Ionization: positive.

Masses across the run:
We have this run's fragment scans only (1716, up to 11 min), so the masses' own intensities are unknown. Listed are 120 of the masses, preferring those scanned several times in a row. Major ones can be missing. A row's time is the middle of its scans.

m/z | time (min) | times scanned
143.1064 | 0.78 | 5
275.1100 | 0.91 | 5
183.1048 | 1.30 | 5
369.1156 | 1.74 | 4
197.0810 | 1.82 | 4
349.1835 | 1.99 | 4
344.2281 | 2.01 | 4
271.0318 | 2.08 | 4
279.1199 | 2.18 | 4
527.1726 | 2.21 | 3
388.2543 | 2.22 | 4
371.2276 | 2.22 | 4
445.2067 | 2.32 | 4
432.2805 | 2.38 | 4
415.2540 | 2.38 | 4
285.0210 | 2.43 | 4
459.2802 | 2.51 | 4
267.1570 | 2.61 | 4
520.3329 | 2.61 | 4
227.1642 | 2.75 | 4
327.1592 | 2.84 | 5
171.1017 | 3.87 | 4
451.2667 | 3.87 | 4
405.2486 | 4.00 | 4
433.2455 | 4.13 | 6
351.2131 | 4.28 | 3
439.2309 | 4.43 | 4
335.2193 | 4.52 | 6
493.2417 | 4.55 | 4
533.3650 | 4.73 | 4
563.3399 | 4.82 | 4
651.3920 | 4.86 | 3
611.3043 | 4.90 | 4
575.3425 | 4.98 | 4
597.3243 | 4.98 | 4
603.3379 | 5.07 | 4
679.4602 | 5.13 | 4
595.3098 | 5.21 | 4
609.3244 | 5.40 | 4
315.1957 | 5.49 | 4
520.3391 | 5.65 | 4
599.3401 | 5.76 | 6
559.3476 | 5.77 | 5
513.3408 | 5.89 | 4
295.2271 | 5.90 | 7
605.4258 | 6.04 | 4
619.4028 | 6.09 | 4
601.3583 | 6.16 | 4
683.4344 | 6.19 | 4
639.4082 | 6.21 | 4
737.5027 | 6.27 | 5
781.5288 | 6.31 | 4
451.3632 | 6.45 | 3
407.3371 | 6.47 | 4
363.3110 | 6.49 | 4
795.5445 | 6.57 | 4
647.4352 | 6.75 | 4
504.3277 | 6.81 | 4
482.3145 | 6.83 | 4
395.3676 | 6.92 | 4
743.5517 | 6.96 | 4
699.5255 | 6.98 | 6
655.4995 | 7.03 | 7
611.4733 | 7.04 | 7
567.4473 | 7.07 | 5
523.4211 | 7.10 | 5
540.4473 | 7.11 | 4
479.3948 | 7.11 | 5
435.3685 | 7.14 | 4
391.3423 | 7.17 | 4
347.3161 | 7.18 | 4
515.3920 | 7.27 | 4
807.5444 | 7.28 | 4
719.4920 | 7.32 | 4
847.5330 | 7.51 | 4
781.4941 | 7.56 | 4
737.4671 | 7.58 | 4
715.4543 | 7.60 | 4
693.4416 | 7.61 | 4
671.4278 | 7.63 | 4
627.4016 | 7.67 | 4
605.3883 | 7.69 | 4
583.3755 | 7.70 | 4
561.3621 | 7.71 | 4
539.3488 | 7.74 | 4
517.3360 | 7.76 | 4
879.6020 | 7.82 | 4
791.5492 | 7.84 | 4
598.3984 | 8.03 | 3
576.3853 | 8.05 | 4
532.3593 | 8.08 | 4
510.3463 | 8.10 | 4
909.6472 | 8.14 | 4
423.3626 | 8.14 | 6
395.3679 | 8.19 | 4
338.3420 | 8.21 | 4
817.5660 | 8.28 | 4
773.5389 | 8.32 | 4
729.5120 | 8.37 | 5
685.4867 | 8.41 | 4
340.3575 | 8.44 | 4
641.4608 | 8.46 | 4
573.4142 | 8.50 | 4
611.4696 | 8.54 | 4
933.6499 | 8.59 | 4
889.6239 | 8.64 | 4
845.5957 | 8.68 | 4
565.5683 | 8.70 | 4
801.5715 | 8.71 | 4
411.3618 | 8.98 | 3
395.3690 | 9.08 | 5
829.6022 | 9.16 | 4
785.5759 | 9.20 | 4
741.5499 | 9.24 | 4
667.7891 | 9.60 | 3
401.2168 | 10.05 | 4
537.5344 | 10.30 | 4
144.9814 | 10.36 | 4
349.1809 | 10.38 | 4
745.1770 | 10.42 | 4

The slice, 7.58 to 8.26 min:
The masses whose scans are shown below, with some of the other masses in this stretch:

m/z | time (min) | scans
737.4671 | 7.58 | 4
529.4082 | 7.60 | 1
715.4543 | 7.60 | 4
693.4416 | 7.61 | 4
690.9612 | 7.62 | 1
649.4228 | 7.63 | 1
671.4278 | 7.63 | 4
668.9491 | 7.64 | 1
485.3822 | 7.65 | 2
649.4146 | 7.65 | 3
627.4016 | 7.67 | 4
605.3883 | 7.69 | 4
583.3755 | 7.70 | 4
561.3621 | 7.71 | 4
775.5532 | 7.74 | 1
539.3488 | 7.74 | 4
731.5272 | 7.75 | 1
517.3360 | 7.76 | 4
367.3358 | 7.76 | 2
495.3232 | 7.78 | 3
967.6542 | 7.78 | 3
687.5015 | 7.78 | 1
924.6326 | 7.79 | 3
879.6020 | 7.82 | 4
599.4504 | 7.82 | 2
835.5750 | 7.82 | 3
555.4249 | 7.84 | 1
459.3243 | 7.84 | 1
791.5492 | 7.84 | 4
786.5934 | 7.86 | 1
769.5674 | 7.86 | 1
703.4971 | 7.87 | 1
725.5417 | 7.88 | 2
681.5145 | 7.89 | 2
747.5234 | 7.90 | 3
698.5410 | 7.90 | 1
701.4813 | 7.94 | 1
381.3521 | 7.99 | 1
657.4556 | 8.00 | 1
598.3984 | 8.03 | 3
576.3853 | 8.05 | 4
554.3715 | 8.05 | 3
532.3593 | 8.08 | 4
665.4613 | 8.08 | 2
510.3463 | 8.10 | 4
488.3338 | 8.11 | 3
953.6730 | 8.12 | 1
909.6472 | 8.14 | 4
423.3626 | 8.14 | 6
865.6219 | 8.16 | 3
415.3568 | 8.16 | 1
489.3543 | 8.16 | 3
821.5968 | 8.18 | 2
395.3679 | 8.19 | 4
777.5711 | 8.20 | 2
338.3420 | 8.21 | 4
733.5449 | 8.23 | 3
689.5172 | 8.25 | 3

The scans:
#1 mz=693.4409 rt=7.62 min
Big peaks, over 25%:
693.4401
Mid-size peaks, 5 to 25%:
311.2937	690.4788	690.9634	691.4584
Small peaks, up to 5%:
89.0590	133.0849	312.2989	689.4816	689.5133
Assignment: By mass alone: 89.0590 C4H9O2+.

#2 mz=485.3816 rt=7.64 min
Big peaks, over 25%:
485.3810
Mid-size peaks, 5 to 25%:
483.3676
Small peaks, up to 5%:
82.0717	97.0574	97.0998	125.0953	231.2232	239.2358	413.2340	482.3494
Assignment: Tentative composition C26H54NaO6+. This scan alone may not settle the call.

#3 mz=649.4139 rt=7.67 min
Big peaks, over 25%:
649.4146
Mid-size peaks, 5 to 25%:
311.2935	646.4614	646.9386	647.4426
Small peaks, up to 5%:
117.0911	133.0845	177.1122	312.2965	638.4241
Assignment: By mass alone: 117.0911 C6H13O2+.

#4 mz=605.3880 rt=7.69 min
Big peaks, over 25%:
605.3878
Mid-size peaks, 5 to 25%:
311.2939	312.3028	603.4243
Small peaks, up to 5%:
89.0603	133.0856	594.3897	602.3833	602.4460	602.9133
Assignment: By mass alone: 133.0856 C6H13O3+, 89.0603 C4H9O2+.

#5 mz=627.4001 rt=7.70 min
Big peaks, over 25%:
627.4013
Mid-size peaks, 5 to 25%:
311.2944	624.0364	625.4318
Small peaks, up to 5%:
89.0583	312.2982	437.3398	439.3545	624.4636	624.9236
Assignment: Not annotated.

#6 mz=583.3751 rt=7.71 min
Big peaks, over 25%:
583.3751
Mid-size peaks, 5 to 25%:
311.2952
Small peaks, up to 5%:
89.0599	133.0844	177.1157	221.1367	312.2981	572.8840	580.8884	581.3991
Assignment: By mass alone: 89.0599 C4H9O2+.

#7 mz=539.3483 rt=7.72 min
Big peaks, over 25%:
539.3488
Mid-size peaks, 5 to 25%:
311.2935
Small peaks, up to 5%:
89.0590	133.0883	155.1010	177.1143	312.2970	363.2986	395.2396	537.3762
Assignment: By mass alone: 89.0590 C4H9O2+.

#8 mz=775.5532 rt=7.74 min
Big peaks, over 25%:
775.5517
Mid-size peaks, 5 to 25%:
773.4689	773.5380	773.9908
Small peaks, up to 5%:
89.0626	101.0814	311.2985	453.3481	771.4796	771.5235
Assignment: By mass alone: 101.0814 C3H9N4+.

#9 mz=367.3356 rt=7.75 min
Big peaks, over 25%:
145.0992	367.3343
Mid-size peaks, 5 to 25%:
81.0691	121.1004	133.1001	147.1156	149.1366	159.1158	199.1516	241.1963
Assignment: Tentative composition C27H43+.

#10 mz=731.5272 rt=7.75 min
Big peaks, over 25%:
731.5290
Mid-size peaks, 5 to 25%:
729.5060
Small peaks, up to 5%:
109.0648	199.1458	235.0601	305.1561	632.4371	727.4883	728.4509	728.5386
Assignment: By mass alone: 109.0648 C7H9O+.

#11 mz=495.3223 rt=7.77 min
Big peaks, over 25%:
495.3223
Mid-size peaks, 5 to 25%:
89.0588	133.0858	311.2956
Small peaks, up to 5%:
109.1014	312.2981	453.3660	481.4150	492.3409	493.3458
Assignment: By mass alone: 133.0858 C6H13O3+, 109.1014 C8H13+, 89.0588 C4H9O2+.

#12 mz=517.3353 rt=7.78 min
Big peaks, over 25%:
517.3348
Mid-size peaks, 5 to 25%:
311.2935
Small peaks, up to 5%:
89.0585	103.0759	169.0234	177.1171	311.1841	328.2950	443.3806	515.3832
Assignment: Tentative composition C27H49O9+. This scan alone may not settle the call.

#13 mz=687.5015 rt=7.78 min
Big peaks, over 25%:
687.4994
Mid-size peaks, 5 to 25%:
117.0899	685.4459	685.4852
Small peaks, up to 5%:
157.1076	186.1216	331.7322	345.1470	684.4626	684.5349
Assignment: By mass alone: 157.1076 C6H13N4O+.

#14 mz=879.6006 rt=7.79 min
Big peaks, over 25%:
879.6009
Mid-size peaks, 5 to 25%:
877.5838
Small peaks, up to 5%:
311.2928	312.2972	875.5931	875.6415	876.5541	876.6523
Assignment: Tentative composition C44H88NaO15+. Another ion of the same compound would help confirm this.

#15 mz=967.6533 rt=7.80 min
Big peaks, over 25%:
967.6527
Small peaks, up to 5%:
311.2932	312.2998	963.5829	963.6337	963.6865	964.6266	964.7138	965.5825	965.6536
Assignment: Tentative composition C48H96NaO17+. Another ion of the same compound would help confirm this.

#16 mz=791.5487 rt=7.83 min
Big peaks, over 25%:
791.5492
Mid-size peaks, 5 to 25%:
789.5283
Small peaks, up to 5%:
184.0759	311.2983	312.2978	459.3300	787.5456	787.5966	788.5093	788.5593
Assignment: The ion is C40H80NaO13+. Another ion of the same compound would help confirm this.

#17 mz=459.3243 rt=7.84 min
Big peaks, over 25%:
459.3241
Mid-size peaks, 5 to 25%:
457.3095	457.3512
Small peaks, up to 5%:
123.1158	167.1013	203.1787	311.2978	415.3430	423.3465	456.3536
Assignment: The ion is C30H44NaO2+. Another ion of the same compound would help confirm this.

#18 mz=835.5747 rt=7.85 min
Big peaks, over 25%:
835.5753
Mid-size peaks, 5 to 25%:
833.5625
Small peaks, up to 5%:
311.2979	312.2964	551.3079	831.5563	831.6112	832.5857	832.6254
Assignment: Tentative composition C42H84NaO14+. Another ion of the same compound would help confirm this.

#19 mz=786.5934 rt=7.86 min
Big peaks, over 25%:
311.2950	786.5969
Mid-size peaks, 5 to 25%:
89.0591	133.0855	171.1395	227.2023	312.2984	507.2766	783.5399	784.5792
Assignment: Likely formula C40H80O13 ([M+NH4]+, ion C40H84NO13+).
Fragment ions: m/z 89.0591 C4H9O2+; m/z 133.0855 C6H13O3+; m/z 311.2950 C20H39O2+; m/z 786.5969 C40H84NO13+ (precursor)
Candidates for C40H80O13 [M+NH4]+, with the chance of each: CCCCCCCCCCCCCCCCCC(=O)OCCOCCOCCOCCOCCOCCOCCOCCOCCOCCOCCO (50%); CC(C)CCCCCCCCCCCCCCC(=O)OCCOCCOCCOCCOCCOCCOCCOCCOCCOCCOCCO (in silico) (3%); other (47%)

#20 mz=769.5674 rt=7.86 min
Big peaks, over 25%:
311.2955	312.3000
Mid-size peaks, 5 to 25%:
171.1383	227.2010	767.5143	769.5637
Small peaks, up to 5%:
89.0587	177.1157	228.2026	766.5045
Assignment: Appears at about the same time as scan 19, and the two masses fit one molecule, C40H80O13, as [M+NH4]+ there and [M+H]+ here. The ion is then C40H81O13+.
Fragment ions: m/z 89.0587 C4H9O2+; m/z 171.1383 C10H19O2+; m/z 227.2010 C14H27O2+; m/z 311.2955 C20H39O2+; m/z 769.5637 C40H81O13+ (precursor)
Candidates for C40H80O13 [M+H]+, with the chance of each: CCCCCCCCCCCCCCCCCC(=O)OCCOCCOCCOCCOCCOCCOCCOCCOCCOCCOCCO (38%); other (62%)

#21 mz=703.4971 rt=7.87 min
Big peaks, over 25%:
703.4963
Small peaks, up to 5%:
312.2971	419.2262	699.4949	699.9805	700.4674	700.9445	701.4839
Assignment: Tentative composition C36H72NaO11+. This scan alone may not settle the call.

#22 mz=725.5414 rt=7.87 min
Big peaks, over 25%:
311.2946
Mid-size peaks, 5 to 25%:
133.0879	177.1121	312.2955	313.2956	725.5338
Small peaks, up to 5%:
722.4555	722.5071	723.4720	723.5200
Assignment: Tentative composition C38H77O12+. Another ion of the same compound would help confirm this.
Fragment ions: m/z 177.1121 C8H17O4+; m/z 311.2946 C20H39O2+; m/z 725.5338 C38H77O12+ (precursor)

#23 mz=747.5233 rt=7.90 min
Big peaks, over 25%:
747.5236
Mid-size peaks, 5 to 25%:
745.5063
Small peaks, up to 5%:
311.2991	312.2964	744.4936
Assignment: Tentative composition C38H76NaO12+.

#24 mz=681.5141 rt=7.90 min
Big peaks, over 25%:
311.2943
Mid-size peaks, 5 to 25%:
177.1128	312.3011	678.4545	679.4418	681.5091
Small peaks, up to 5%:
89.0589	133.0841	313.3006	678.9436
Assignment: Likely formula C36H72O11 ([M+H]+, ion C36H73O11+).
Fragment ions: m/z 89.0589 C4H9O2+; m/z 177.1128 C8H17O4+; m/z 311.2943 C20H39O2+; m/z 681.5091 C36H73O11+ (precursor)
Candidates for C36H72O11 [M+H]+, with the chance of each: CCCCCCCCCCCCCCCCCC(=O)OCCOCCOCCOCCOCCOCCOCCOCCOCCO (47%); other (53%)

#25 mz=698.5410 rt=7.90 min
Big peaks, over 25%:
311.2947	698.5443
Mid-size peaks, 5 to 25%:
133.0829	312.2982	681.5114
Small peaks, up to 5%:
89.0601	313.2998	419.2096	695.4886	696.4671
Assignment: Comes out with scan 24, and the two masses fit one molecule, C36H72O11, as [M+H]+ there and [M+NH4]+ here. That would make the ion C36H76NO11+.
Fragment ions: m/z 311.2947 C20H39O2+; m/z 681.5114 C36H73O11+ (NH3 lost); m/z 698.5443 C36H76NO11+ (precursor)

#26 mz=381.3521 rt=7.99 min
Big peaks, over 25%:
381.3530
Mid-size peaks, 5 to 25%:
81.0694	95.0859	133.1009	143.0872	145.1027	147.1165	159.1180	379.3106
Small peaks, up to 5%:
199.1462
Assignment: Tentative composition C28H45+.

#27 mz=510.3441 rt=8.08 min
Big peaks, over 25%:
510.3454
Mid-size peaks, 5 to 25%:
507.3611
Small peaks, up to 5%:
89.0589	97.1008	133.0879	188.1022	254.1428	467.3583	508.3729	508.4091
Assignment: By mass alone: 97.1008 C7H13+, 89.0589 C4H9O2+.

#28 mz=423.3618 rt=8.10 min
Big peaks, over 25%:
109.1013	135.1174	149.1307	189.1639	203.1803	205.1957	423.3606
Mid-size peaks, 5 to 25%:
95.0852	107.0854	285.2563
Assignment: Tentative composition C30H47O+.

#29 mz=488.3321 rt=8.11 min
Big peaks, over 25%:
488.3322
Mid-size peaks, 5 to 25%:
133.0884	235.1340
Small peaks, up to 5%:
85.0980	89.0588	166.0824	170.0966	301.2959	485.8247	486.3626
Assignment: By mass alone: 170.0966 C12H12N+.

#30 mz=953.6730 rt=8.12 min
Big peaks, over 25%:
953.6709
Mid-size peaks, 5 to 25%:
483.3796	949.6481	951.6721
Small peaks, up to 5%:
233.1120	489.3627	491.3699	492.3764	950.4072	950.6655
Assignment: Tentative composition C48H98NaO16+. Another ion of the same compound would help confirm this.

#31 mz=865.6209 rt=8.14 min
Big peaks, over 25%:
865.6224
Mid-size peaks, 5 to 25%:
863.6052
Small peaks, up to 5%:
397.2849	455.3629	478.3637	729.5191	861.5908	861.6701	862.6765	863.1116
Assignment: Tentative composition C44H90NaO14+. Another ion of the same compound would help confirm this.

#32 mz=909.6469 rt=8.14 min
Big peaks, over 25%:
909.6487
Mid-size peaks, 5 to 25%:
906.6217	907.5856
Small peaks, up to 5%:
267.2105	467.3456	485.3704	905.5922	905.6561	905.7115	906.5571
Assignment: Tentative composition C46H94NaO15+. Another ion of the same compound would help confirm this.

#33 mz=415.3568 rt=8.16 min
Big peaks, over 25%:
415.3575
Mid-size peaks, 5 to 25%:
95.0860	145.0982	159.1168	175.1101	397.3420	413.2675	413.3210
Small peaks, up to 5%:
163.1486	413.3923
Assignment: Tentative composition C28H47O2+.

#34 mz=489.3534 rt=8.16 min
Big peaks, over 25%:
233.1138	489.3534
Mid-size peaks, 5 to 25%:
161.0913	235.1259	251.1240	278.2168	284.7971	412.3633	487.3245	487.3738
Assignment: By mass alone: 161.0913 C6H13N2O3+.

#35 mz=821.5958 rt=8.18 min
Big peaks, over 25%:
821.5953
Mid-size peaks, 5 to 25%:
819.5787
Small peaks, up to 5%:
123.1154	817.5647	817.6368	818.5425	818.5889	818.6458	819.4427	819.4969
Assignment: Tentative composition C42H86NaO13+. Another ion of the same compound would help confirm this.

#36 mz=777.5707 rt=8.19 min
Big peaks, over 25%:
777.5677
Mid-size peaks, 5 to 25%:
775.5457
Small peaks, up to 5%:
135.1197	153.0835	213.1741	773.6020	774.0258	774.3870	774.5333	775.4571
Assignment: Tentative composition C40H82NaO12+. Another ion of the same compound would help confirm this.

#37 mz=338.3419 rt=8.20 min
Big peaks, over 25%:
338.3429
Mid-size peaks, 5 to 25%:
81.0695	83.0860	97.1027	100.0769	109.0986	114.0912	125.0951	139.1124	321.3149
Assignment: Likely formula C22H43NO ([M+H]+, ion C22H44NO+).
Fragment ions: m/z 81.0695 C6H9+; m/z 83.0860 C6H11+; m/z 114.0912 C6H12NO+; m/z 125.0951 C8H13O+; m/z 139.1124 C9H15O+; m/z 321.3149 C22H41O+ (NH3 lost); m/z 338.3429 C22H44NO+ (precursor)

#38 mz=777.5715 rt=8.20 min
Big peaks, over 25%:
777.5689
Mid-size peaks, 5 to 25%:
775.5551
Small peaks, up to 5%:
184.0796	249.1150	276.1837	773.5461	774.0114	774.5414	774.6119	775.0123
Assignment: Tentative composition C40H82NaO12+. Another ion of the same compound would help confirm this.

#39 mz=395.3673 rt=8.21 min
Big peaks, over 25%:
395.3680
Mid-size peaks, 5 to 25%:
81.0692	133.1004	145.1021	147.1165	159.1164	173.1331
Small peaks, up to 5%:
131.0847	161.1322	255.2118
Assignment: Tentative composition C29H47+.
Fragment ions: m/z 81.0692 C6H9+; m/z 131.0847 C10H11+; m/z 133.1004 C10H13+; m/z 147.1165 C11H15+; m/z 159.1164 C12H15+; m/z 161.1322 C12H17+; m/z 173.1331 C13H17+; m/z 395.3680 C29H47+ (precursor)
Candidates, with the chance of each: Ikshusterol, CCC(CCC(C)C1CCC2C3C(O)C=C4CC(O)CCC4(C)C3CCC12C)C(C)C as [M+H-2H2O]+ (19%); Stigmast-4-ene-3,6-diol, CCC(CCC(C)C1CCC2C3CC(O)C4=CC(O)CCC4(C)C3CCC12C)C(C)C as [M+H-2H2O]+ (4%); CCC(CCC(C)C1CCC2C3C=CC4=CC=CCC4(C)C3CCC12C)C(C)C as [M+H]+ (4%); other (73%)

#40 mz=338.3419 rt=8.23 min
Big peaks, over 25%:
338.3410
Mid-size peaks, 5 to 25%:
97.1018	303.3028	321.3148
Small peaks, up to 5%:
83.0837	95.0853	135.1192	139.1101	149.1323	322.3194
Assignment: Probably FA 22:1 amide, C22H43NO, as [M+H]+. This scan alone may not settle the call.
Fragment ions: m/z 95.0853 C7H11+; m/z 97.1018 C7H13+; m/z 149.1323 C11H17+; m/z 303.3028 C22H39+ (H2O + NH3 lost); m/z 321.3148 C22H41O+ (NH3 lost); m/z 338.3410 C22H44NO+ (precursor)

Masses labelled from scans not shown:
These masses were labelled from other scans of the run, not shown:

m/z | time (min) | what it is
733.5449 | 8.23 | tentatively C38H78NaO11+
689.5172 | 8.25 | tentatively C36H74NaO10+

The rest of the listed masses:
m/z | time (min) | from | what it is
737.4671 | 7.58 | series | probably an ethoxylated polymer, in a series with steps of C2H4O
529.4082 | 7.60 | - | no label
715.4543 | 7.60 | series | probably an ethoxylated polymer, in a series with steps of C2H4O
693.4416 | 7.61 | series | probably an ethoxylated polymer, in a series with steps of C2H4O
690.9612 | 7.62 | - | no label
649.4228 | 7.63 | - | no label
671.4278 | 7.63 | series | probably an ethoxylated polymer, in a series with steps of C2H4O
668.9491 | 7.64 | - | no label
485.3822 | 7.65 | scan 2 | tentatively C26H54NaO6+
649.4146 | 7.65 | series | probably an ethoxylated polymer, in a series with steps of C2H4O
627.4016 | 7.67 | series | probably an ethoxylated polymer, in a series with steps of C2H4O
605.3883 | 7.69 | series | probably an ethoxylated polymer, in a series with steps of C2H4O
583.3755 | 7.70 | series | probably an ethoxylated polymer, in a series with steps of C2H4O
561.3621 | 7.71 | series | probably an ethoxylated polymer, in a series with steps of C2H4O
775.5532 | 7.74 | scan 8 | no label
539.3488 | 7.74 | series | probably an ethoxylated polymer, in a series with steps of C2H4O
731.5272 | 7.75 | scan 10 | no label
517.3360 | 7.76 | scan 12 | tentatively C27H49O9+, in a PEG-type series, so probably a contaminant
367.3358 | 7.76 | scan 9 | tentatively C27H43+
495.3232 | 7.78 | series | probably an ethoxylated polymer, in a series with steps of C2H4O
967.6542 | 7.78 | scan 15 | tentatively C48H96NaO17+
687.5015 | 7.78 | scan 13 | no label
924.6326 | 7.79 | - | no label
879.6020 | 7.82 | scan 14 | tentatively C44H88NaO15+
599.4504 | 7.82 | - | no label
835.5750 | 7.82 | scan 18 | tentatively C42H84NaO14+
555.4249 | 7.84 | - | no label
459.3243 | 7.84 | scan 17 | probably C30H44NaO2+
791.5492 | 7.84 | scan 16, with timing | probably [M+Na]+ of the molecule that gives 769.5674 (C40H80O13)
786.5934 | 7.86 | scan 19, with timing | probably [M+NH4]+ of the molecule that gives 769.5674 (C40H80O13)
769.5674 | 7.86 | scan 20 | probably C40H80O13 [M+H]+
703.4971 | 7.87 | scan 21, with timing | probably [M+Na]+ of the molecule that gives 681.5145 (C36H72O11)
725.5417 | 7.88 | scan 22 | tentatively C38H77O12+
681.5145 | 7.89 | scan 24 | probably C36H72O11 [M+H]+
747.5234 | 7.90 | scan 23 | tentatively C38H76NaO12+
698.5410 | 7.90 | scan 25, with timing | probably [M+NH4]+ of the molecule that gives 681.5145 (C36H72O11)
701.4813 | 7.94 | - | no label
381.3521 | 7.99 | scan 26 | tentatively C28H45+
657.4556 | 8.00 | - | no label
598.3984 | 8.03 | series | probably an ethoxylated polymer, in a series with steps of C2H4O
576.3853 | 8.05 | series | probably an ethoxylated polymer, in a series with steps of C2H4O
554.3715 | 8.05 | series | probably an ethoxylated polymer, in a series with steps of C2H4O
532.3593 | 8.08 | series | probably an ethoxylated polymer, in a series with steps of C2H4O
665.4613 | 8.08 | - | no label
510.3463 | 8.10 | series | probably an ethoxylated polymer, in a series with steps of C2H4O
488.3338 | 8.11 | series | probably an ethoxylated polymer, in a series with steps of C2H4O
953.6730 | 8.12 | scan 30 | tentatively C48H98NaO16+
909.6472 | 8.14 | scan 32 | tentatively C46H94NaO15+
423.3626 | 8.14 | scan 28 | tentatively C30H47O+
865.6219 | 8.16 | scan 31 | tentatively C44H90NaO14+
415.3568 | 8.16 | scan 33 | tentatively C28H47O2+
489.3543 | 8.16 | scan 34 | no label
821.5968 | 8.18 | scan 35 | tentatively C42H86NaO13+
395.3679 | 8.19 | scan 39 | tentatively C29H47+
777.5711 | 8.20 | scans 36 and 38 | tentatively C40H82NaO12+
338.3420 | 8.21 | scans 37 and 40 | likely FA 22:1 amide, C22H43NO [M+H]+, usually a lab contaminant

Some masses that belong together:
- At 7.86 min, 3 masses probably come from one molecule, C40H80O13: 769.5674 [M+H]+, 791.5492 [M+Na]+ and 786.5934 [M+NH4]+.
- At 7.89 min, 3 masses probably come from one molecule, C36H72O11: 681.5145 [M+H]+, 703.4971 [M+Na]+ and 698.5410 [M+NH4]+.